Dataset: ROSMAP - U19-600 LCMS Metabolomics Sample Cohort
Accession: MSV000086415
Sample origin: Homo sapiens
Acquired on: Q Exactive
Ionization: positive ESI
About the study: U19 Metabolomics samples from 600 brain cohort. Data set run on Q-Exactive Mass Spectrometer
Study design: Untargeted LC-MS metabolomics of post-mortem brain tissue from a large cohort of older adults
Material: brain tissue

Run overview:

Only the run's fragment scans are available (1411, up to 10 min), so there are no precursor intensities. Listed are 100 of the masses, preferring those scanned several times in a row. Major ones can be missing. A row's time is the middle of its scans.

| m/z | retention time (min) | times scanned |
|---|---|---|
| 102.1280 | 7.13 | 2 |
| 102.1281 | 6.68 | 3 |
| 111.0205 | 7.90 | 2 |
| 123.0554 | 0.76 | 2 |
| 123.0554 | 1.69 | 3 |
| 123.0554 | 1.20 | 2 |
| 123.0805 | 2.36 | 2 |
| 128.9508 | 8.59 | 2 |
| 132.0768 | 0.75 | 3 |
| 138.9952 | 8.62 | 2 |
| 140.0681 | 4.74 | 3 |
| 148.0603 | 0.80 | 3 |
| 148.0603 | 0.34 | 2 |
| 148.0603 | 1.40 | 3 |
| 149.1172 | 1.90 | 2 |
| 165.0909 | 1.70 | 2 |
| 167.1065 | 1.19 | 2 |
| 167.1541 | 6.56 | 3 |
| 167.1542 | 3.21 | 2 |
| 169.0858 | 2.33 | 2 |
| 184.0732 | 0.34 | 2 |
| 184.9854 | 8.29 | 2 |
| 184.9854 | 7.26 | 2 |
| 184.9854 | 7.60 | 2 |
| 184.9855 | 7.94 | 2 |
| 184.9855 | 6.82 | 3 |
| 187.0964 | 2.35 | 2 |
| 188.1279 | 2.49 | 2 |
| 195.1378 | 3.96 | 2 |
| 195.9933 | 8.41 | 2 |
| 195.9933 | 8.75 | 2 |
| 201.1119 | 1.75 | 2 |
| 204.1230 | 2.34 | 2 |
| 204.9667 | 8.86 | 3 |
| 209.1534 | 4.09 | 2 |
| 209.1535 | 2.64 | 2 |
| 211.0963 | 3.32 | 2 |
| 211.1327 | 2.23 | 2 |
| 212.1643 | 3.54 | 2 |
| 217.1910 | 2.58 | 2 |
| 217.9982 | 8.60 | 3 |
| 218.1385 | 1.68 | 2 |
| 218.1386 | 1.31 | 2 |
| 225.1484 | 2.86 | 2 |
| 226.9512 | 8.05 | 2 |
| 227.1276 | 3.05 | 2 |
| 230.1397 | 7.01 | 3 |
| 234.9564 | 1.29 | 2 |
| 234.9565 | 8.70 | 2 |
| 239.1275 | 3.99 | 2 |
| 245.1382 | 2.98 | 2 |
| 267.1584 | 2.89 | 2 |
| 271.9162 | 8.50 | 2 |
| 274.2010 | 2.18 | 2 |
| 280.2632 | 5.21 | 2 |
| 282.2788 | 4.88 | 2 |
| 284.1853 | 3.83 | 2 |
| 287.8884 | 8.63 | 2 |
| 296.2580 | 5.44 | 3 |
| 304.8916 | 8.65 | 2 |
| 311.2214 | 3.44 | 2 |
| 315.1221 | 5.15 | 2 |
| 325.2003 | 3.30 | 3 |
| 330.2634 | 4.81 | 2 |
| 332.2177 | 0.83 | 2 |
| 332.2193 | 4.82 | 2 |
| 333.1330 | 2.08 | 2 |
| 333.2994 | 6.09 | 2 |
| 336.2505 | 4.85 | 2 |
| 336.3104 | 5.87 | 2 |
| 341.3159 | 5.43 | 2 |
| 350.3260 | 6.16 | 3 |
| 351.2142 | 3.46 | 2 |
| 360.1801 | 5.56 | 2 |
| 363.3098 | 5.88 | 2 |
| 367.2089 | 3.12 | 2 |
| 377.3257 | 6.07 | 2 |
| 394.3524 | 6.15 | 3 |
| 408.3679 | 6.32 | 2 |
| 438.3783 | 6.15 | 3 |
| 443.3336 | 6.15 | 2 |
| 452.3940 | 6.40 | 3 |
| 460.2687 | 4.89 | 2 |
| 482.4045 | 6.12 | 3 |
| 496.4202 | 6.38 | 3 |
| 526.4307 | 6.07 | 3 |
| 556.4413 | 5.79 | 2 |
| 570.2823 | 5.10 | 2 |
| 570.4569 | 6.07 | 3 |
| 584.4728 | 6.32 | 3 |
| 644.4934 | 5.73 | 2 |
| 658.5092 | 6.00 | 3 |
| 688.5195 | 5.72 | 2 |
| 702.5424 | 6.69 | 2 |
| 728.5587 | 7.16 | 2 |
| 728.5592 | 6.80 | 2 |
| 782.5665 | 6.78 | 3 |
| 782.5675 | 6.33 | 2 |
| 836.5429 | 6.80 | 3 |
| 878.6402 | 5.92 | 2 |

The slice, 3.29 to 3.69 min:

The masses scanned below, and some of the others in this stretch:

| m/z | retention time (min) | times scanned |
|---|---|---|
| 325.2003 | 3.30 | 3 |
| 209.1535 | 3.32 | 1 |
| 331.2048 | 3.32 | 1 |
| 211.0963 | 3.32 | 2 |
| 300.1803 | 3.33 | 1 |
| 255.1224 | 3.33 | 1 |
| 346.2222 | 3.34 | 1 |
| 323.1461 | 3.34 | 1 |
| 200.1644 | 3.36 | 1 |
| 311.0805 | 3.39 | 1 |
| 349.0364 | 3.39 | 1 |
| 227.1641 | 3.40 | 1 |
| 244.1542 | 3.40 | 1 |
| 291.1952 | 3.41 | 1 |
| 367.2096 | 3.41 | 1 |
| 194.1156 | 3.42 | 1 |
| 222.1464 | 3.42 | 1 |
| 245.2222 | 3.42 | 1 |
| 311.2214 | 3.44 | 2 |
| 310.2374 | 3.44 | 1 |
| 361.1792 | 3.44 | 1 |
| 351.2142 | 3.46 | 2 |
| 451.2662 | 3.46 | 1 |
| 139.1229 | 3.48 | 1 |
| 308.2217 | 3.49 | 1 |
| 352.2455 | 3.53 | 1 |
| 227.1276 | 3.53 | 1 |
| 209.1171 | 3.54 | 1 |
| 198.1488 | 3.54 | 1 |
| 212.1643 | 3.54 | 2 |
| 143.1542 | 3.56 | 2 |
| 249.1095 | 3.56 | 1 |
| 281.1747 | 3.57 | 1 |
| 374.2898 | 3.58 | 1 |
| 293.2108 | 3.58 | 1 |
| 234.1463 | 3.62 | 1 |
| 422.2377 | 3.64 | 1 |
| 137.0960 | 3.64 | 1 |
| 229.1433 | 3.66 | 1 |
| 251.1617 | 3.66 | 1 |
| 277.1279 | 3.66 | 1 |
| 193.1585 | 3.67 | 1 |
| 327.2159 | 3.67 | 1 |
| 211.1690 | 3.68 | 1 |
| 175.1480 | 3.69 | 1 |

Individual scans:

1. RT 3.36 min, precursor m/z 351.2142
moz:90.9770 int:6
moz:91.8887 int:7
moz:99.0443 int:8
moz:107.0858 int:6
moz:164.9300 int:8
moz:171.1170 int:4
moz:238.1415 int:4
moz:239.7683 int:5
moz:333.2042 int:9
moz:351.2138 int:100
Ion formula probably C18H32NaO5+. This ion alone may not settle the call.

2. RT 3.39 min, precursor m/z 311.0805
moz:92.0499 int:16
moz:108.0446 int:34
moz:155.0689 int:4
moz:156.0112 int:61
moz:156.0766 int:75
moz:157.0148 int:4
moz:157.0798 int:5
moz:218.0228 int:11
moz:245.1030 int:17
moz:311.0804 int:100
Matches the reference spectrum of Sulfadimethoxine. Formula C12H14N4O4S, ion [M+H]+, structure COc1cc(NS(=O)(=O)c2ccc(N)cc2)nc(OC)n1. Could also be Sulfadoxine (COc1ncnc(NS(=O)(=O)c2ccc(N)cc2)c1OC). Belongs to Benzenoids / Benzene and substituted derivatives.
Fragment ions: 92.0499 = C6H6N+ | 108.0446 = C6H6NO+ | 156.0112 = C6H6NO2S+ (C6H9N3O2 lost) | 156.0766 = C6H10N3O2+ (C6H5NO2S lost) | 218.0228 = C6H8N3O4S+ (C6H7N lost) | 245.1030 = C12H13N4O2+ (H2O2S lost) | 311.0804 = C12H15N4O4S+ precursor

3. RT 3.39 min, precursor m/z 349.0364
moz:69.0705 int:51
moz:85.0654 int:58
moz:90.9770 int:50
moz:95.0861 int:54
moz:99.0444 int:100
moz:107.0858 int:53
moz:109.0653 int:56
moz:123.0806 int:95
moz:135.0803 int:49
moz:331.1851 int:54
Appears at about the same time as scan 2, and together they fit one molecule, C12H14N4O4S, as [M+H]+ there and [M+K]+ here. Likely Sulfadimethoxine, COc1cc(NS(=O)(=O)c2ccc(N)cc2)nc(OC)n1 (C12H14N4O4S, [M+K]+). Confidence 0.73. Likely class: Benzene and substituted derivatives. This ion alone may not settle the call.
Fragment ions: 69.0705 = C5H9+ | 85.0654 = C5H9O+ | 95.0861 = C7H11+ | 99.0444 = C5H7O2+ | 107.0858 = C8H11+ | 109.0653 = C7H9O+ | 123.0806 = C8H11O+ | 135.0803 = C9H11O+

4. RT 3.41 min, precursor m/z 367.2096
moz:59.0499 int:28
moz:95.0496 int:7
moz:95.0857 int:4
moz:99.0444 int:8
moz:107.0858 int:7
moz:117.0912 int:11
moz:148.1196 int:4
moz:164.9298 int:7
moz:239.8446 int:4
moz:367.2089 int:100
Ion formula probably C18H32NaO6+. This ion alone may not settle the call. Confidence 0.64.
Fragment ions: 59.0499 = C3H7O+ | 95.0496 = C6H7O+ | 95.0857 = C7H11+ | 99.0444 = C5H7O2+ | 107.0858 = C8H11+ | 117.0912 = C6H13O2+ | 367.2089 = C18H32NaO6+ precursor

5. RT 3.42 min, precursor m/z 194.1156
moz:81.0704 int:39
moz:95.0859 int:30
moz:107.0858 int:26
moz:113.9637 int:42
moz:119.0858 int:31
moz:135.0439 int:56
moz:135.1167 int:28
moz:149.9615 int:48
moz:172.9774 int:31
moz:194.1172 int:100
Low-mass fragments fit 135.1167 C10H15+, 95.0859 C7H11+, 81.0704 C6H9+. No formula scored well. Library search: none.

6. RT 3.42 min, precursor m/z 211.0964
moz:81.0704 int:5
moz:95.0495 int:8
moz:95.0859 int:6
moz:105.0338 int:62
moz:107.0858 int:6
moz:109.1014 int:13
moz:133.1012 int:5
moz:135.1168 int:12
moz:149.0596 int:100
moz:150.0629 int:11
[M+H]+ of C11H14O4; best candidate, uncertain: 2-(2-Hydroxyethoxy)ethyl benzoate, O=C(OCCOCCO)c1ccccc1. Confidence 0.65. Likely class: Benzene and substituted derivatives.
Candidates for C11H14O4 [M+H]+, with the chance of each: 2-(2-Hydroxyethoxy)ethyl benzoate, O=C(OCCOCCO)c1ccccc1 65% | something else 35%
Fragment ions: 81.0704 = C6H9+ (C5H6O4 lost) | 95.0495 = C6H7O+ (C5H8O3 lost) | 95.0859 = C7H11+ (C4H4O4 lost) | 105.0338 = C7H5O+ (C4H10O3 lost) | 107.0858 = C8H11+ (C3H4O4 lost) | 109.1014 = C8H13+ (C3H2O4 lost) | 133.1012 = C10H13+ (CH2O4 lost) | 149.0596 = C9H9O2+ (C2H6O2 lost)

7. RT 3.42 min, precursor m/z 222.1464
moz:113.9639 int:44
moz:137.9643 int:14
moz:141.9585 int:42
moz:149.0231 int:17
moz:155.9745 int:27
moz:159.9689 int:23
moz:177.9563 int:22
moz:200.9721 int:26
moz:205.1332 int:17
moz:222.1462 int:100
Composition C11H21NNaO2+; not identified further. This ion alone may not settle the call. Much of the strong signal is not assigned to this ion.

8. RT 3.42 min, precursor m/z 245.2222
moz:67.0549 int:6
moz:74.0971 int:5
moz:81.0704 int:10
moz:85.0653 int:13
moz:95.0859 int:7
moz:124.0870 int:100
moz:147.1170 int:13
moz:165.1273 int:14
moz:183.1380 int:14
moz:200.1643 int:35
Losses from the precursor: C2H7N to 200.1643. Low-mass fragments fit 85.0653 C5H9O+. No formula scored well. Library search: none.

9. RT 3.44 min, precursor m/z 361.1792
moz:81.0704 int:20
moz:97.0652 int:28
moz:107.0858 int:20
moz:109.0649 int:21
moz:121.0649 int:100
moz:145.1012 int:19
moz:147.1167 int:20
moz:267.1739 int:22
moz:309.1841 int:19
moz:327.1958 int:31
Low-mass fragments fit 147.1167 C11H15+, 145.1012 C11H13+, 121.0649 C8H9O+, 109.0649 C7H9O+, 107.0858 C8H11+, 97.0652 C6H9O+, 81.0704 C6H9+. No formula scored well. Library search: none.

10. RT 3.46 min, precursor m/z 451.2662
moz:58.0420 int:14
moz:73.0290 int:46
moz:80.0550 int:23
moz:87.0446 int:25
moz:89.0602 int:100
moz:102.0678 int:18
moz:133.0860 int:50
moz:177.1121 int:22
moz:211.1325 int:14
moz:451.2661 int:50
Low-mass fragments fit 133.0860 C6H13O3+, 89.0602 C4H9O2+, 87.0446 C4H7O2+, 73.0290 C3H5O2+. Formula candidates: C23H40NaO7+, score 0.25. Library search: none.

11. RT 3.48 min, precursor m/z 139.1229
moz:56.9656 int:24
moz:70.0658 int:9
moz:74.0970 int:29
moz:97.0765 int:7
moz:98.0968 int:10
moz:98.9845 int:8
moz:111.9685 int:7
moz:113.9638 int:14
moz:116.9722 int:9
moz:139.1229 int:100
Ion formula probably C8H15N2+. The call may need more than this one scan.

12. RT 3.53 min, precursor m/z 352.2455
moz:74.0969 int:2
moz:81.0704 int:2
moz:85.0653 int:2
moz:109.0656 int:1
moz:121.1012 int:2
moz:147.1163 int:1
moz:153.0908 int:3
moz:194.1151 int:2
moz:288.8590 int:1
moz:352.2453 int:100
Ion formula probably C18H35NNaO4+. This ion alone may not settle the call. Confidence 0.78.
Fragment ions: 74.0969 = C4H12N+ | 81.0704 = C6H9+ | 85.0653 = C5H9O+ | 109.0656 = C7H9O+ | 121.1012 = C9H13+ | 147.1163 = C11H15+ | 153.0908 = C9H13O2+ | 194.1151 = C9H17NNaO2+ (C9H18O2 lost) | 352.2453 = C18H35NNaO4+ precursor

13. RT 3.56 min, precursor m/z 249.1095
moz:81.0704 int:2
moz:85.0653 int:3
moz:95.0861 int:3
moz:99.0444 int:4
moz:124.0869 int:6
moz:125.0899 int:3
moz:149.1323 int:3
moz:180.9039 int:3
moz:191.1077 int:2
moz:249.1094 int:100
Ion formula probably C12H18NaO4+. This scan alone may not settle the call. Confidence 0.72.
Candidates for C12H18O4 [M+Na]+, with the chance of each: diethyl (1S,2S)-4-methylidenecyclopentane-1,2-dicarboxylate, C=C1CC(C(=O)OCC)C(C(=O)OCC)C1 8% | COC(=O)C=C1CCCCC1(C)C(=O)OC 3% | something else 89%
Fragment ions: 81.0704 = C6H9+ (C6H9NaO4 lost) | 85.0653 = C5H9O+ (C7H9NaO3 lost) | 95.0861 = C7H11+ (C5H7NaO4 lost) | 99.0444 = C5H7O2+ (C7H11NaO2 lost) | 191.1077 = C12H15O2+ | 249.1094 = C12H18NaO4+ precursor

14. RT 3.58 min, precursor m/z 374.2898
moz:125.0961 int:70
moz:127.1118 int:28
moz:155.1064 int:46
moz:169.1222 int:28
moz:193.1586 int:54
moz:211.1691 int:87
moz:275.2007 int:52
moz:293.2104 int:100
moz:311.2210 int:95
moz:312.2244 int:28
Likely formula C20H36O5 ([M+NH4]+, ion C20H40NO5+). This scan alone may not settle the call. Confidence 0.71.
Fragment ions: 125.0961 = C8H13O+ | 127.1118 = C8H15O+ | 155.1064 = C9H15O2+ | 169.1222 = C10H17O2+ | 193.1586 = C13H21O+ | 211.1691 = C13H23O2+ (C7H17NO3 lost) | 275.2007 = C18H27O2+

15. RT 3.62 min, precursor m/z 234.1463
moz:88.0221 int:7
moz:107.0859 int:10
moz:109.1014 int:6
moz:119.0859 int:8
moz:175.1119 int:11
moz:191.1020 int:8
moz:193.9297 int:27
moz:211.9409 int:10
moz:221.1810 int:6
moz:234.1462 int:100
Likely inorganic or metal-containing ion. This scan alone may not settle the call. Confidence 0.78.

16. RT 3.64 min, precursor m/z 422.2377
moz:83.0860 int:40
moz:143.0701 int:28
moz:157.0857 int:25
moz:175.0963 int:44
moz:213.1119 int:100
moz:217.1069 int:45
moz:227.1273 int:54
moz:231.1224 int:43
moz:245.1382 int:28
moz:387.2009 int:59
Ion formula probably C19H36NO9+.
Fragment ions: 83.0860 = C6H11+ | 143.0701 = C7H11O3+ | 157.0857 = C8H13O3+ | 175.0963 = C8H15O4+ | 213.1119 = C11H17O4+ | 217.1069 = C10H17O5+ | 227.1273 = C12H19O4+ (C7H17NO5 lost) | 231.1224 = C11H19O5+ (C8H17NO4 lost) | 245.1382 = C12H21O5+ (C7H15NO4 lost) | 387.2009 = C19H31O8+ (H2O + NH3 lost)

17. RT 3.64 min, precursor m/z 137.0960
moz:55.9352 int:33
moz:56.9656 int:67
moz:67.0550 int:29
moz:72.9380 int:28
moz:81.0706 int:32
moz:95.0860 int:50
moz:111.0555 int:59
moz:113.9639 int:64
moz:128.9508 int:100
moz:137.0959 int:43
Likely formula C9H12O ([M+H]+, ion C9H13O+).

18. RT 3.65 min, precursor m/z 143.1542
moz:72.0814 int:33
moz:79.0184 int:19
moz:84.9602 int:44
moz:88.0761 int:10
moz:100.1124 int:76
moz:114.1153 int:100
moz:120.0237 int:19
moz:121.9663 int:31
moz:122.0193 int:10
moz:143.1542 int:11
Likely formula C8H18N2 ([M+H]+, ion C8H19N2+). Confidence 0.73.
Fragment ions: 72.0814 = C4H10N+ (C4H9N lost) | 100.1124 = C6H14N+ (C2H5N lost) | 143.1542 = C8H19N2+ precursor

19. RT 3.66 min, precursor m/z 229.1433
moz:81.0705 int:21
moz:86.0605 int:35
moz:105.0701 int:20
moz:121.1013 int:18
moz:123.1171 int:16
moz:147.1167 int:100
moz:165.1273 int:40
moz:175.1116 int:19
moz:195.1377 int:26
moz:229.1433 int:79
A weak lead: FA 12:2;O2, C12H20O4, [M+H]+. Confidence 0.64.
Fragment ions: 81.0705 = C6H9+ (C6H12O4 lost) | 105.0701 = C8H9+ | 121.1013 = C9H13+ (C3H8O4 lost) | 123.1171 = C9H15+ (C3H6O4 lost) | 147.1167 = C11H15+ | 165.1273 = C11H17O+ (CH2O2 + H2O lost) | 175.1116 = C12H15O+ (3 H2O lost) | 229.1433 = C12H21O4+ precursor

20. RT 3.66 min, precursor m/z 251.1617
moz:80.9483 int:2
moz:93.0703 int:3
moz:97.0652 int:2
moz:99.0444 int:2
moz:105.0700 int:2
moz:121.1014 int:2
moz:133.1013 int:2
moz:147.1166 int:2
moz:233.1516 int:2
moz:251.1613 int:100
Ion formula probably C13H24NaO3+. This scan alone may not settle the call. Confidence 0.82.
Fragment ions: 93.0703 = C7H9+ | 97.0652 = C6H9O+ (C7H15NaO2 lost) | 99.0444 = C5H7O2+ (C8H17NaO lost) | 105.0700 = C8H9+ | 121.1014 = C9H13+ | 133.1013 = C10H13+ | 147.1166 = C11H15+ | 233.1516 = C13H22NaO2+ (H2O lost) | 251.1613 = C13H24NaO3+ precursor

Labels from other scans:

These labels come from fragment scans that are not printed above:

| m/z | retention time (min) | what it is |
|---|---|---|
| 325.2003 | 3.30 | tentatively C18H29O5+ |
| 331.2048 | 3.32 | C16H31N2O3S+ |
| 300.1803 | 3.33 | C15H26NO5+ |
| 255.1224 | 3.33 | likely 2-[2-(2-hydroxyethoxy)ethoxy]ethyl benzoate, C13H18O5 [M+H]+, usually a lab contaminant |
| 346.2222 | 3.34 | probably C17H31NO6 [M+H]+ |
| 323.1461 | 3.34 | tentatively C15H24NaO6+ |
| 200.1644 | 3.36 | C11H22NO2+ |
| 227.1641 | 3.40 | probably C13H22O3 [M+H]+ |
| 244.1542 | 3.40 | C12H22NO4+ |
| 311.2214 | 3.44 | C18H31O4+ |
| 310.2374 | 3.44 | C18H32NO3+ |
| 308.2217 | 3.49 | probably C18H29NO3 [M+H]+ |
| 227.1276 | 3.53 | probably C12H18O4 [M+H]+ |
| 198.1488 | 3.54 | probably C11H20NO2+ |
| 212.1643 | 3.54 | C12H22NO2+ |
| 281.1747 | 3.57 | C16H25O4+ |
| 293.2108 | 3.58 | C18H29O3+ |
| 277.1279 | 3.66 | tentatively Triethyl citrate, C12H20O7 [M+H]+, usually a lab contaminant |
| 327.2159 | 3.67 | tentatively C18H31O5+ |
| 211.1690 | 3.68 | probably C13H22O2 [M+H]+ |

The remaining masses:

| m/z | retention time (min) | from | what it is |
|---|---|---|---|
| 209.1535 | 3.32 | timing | probably [M+H-H2O]+ of the molecule that gives 227.1641 (C13H22O3) |
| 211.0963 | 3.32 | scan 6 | tentatively 2-(2-Hydroxyethoxy)ethyl benzoate, C11H14O4 [M+H]+, usually a lab contaminant |
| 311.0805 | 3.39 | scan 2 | putatively Sulfadimethoxine or an isomer, C12H14N4O4S [M+H]+, often an added standard |
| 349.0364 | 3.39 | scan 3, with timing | probably [M+K]+ of the molecule that gives 311.0805 (putatively Sulfadimethoxine or an isomer), often an added standard |
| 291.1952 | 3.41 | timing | probably [M+H-NH3]+ of the molecule that gives 308.2217 (C18H29NO3) |
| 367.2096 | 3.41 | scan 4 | tentatively C18H32NaO6+ |
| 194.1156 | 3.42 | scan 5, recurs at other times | not assigned (perhaps background, or a peak's tail) |
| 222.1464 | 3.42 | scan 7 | probably C11H21NNaO2+ (the spectrum may be mixed) |
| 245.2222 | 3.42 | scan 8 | not assigned |
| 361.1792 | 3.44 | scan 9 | not assigned |
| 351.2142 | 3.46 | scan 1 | tentatively C18H32NaO5+ |
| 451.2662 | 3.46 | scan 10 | not assigned |
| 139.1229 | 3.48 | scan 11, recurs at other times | tentatively C8H15N2+ (perhaps background, or a peak's tail) |
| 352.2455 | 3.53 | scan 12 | tentatively C18H35NNaO4+ |
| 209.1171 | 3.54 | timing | probably [M+H-H2O]+ of the molecule that gives 227.1276 (C12H18O4) |
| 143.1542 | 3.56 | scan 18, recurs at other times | probably C8H18N2 [M+H]+ (perhaps background, or a peak's tail) |
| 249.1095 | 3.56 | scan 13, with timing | probably [M+Na]+ of the molecule that gives 227.1276 (C12H18O4) |
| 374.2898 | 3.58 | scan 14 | probably C20H36O5 [M+NH4]+ |
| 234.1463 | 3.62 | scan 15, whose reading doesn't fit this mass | not assigned |
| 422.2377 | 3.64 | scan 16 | tentatively C19H36NO9+ |
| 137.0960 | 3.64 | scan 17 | probably C9H12O [M+H]+ |
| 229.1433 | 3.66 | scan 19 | tentatively FA 12:2;O2, C12H20O4 [M+H]+ |
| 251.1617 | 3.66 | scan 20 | tentatively C13H24NaO3+ |
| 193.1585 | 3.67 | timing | probably [M+H-H2O]+ of the molecule that gives 211.1690 (C13H22O2) |
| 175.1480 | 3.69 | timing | probably [M+H-2H2O]+ of the molecule that gives 211.1690 (C13H22O2) |

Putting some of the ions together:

- At 3.39 min, 2 masses probably come from one molecule, putatively Sulfadimethoxine or an isomer (C12H14N4O4S), often an added standard: 311.0805 [M+H]+ and 349.0364 [M+K]+.
- At 3.40 min, 2 masses probably come from one molecule, C13H22O3: 227.1641 [M+H]+ and 209.1535 [M+H-H2O]+.
- At 3.49 min, 2 masses probably come from one molecule, C18H29NO3: 308.2217 [M+H]+ and 291.1952 [M+H-NH3]+.
- At 3.53 min, 3 masses probably come from one molecule, C12H18O4: 227.1276 [M+H]+, 249.1095 [M+Na]+ and 209.1171 [M+H-H2O]+.
- At 3.68 min, 3 masses probably come from one molecule, C13H22O2: 211.1690 [M+H]+, 193.1585 [M+H-H2O]+ and 175.1480 [M+H-2H2O]+.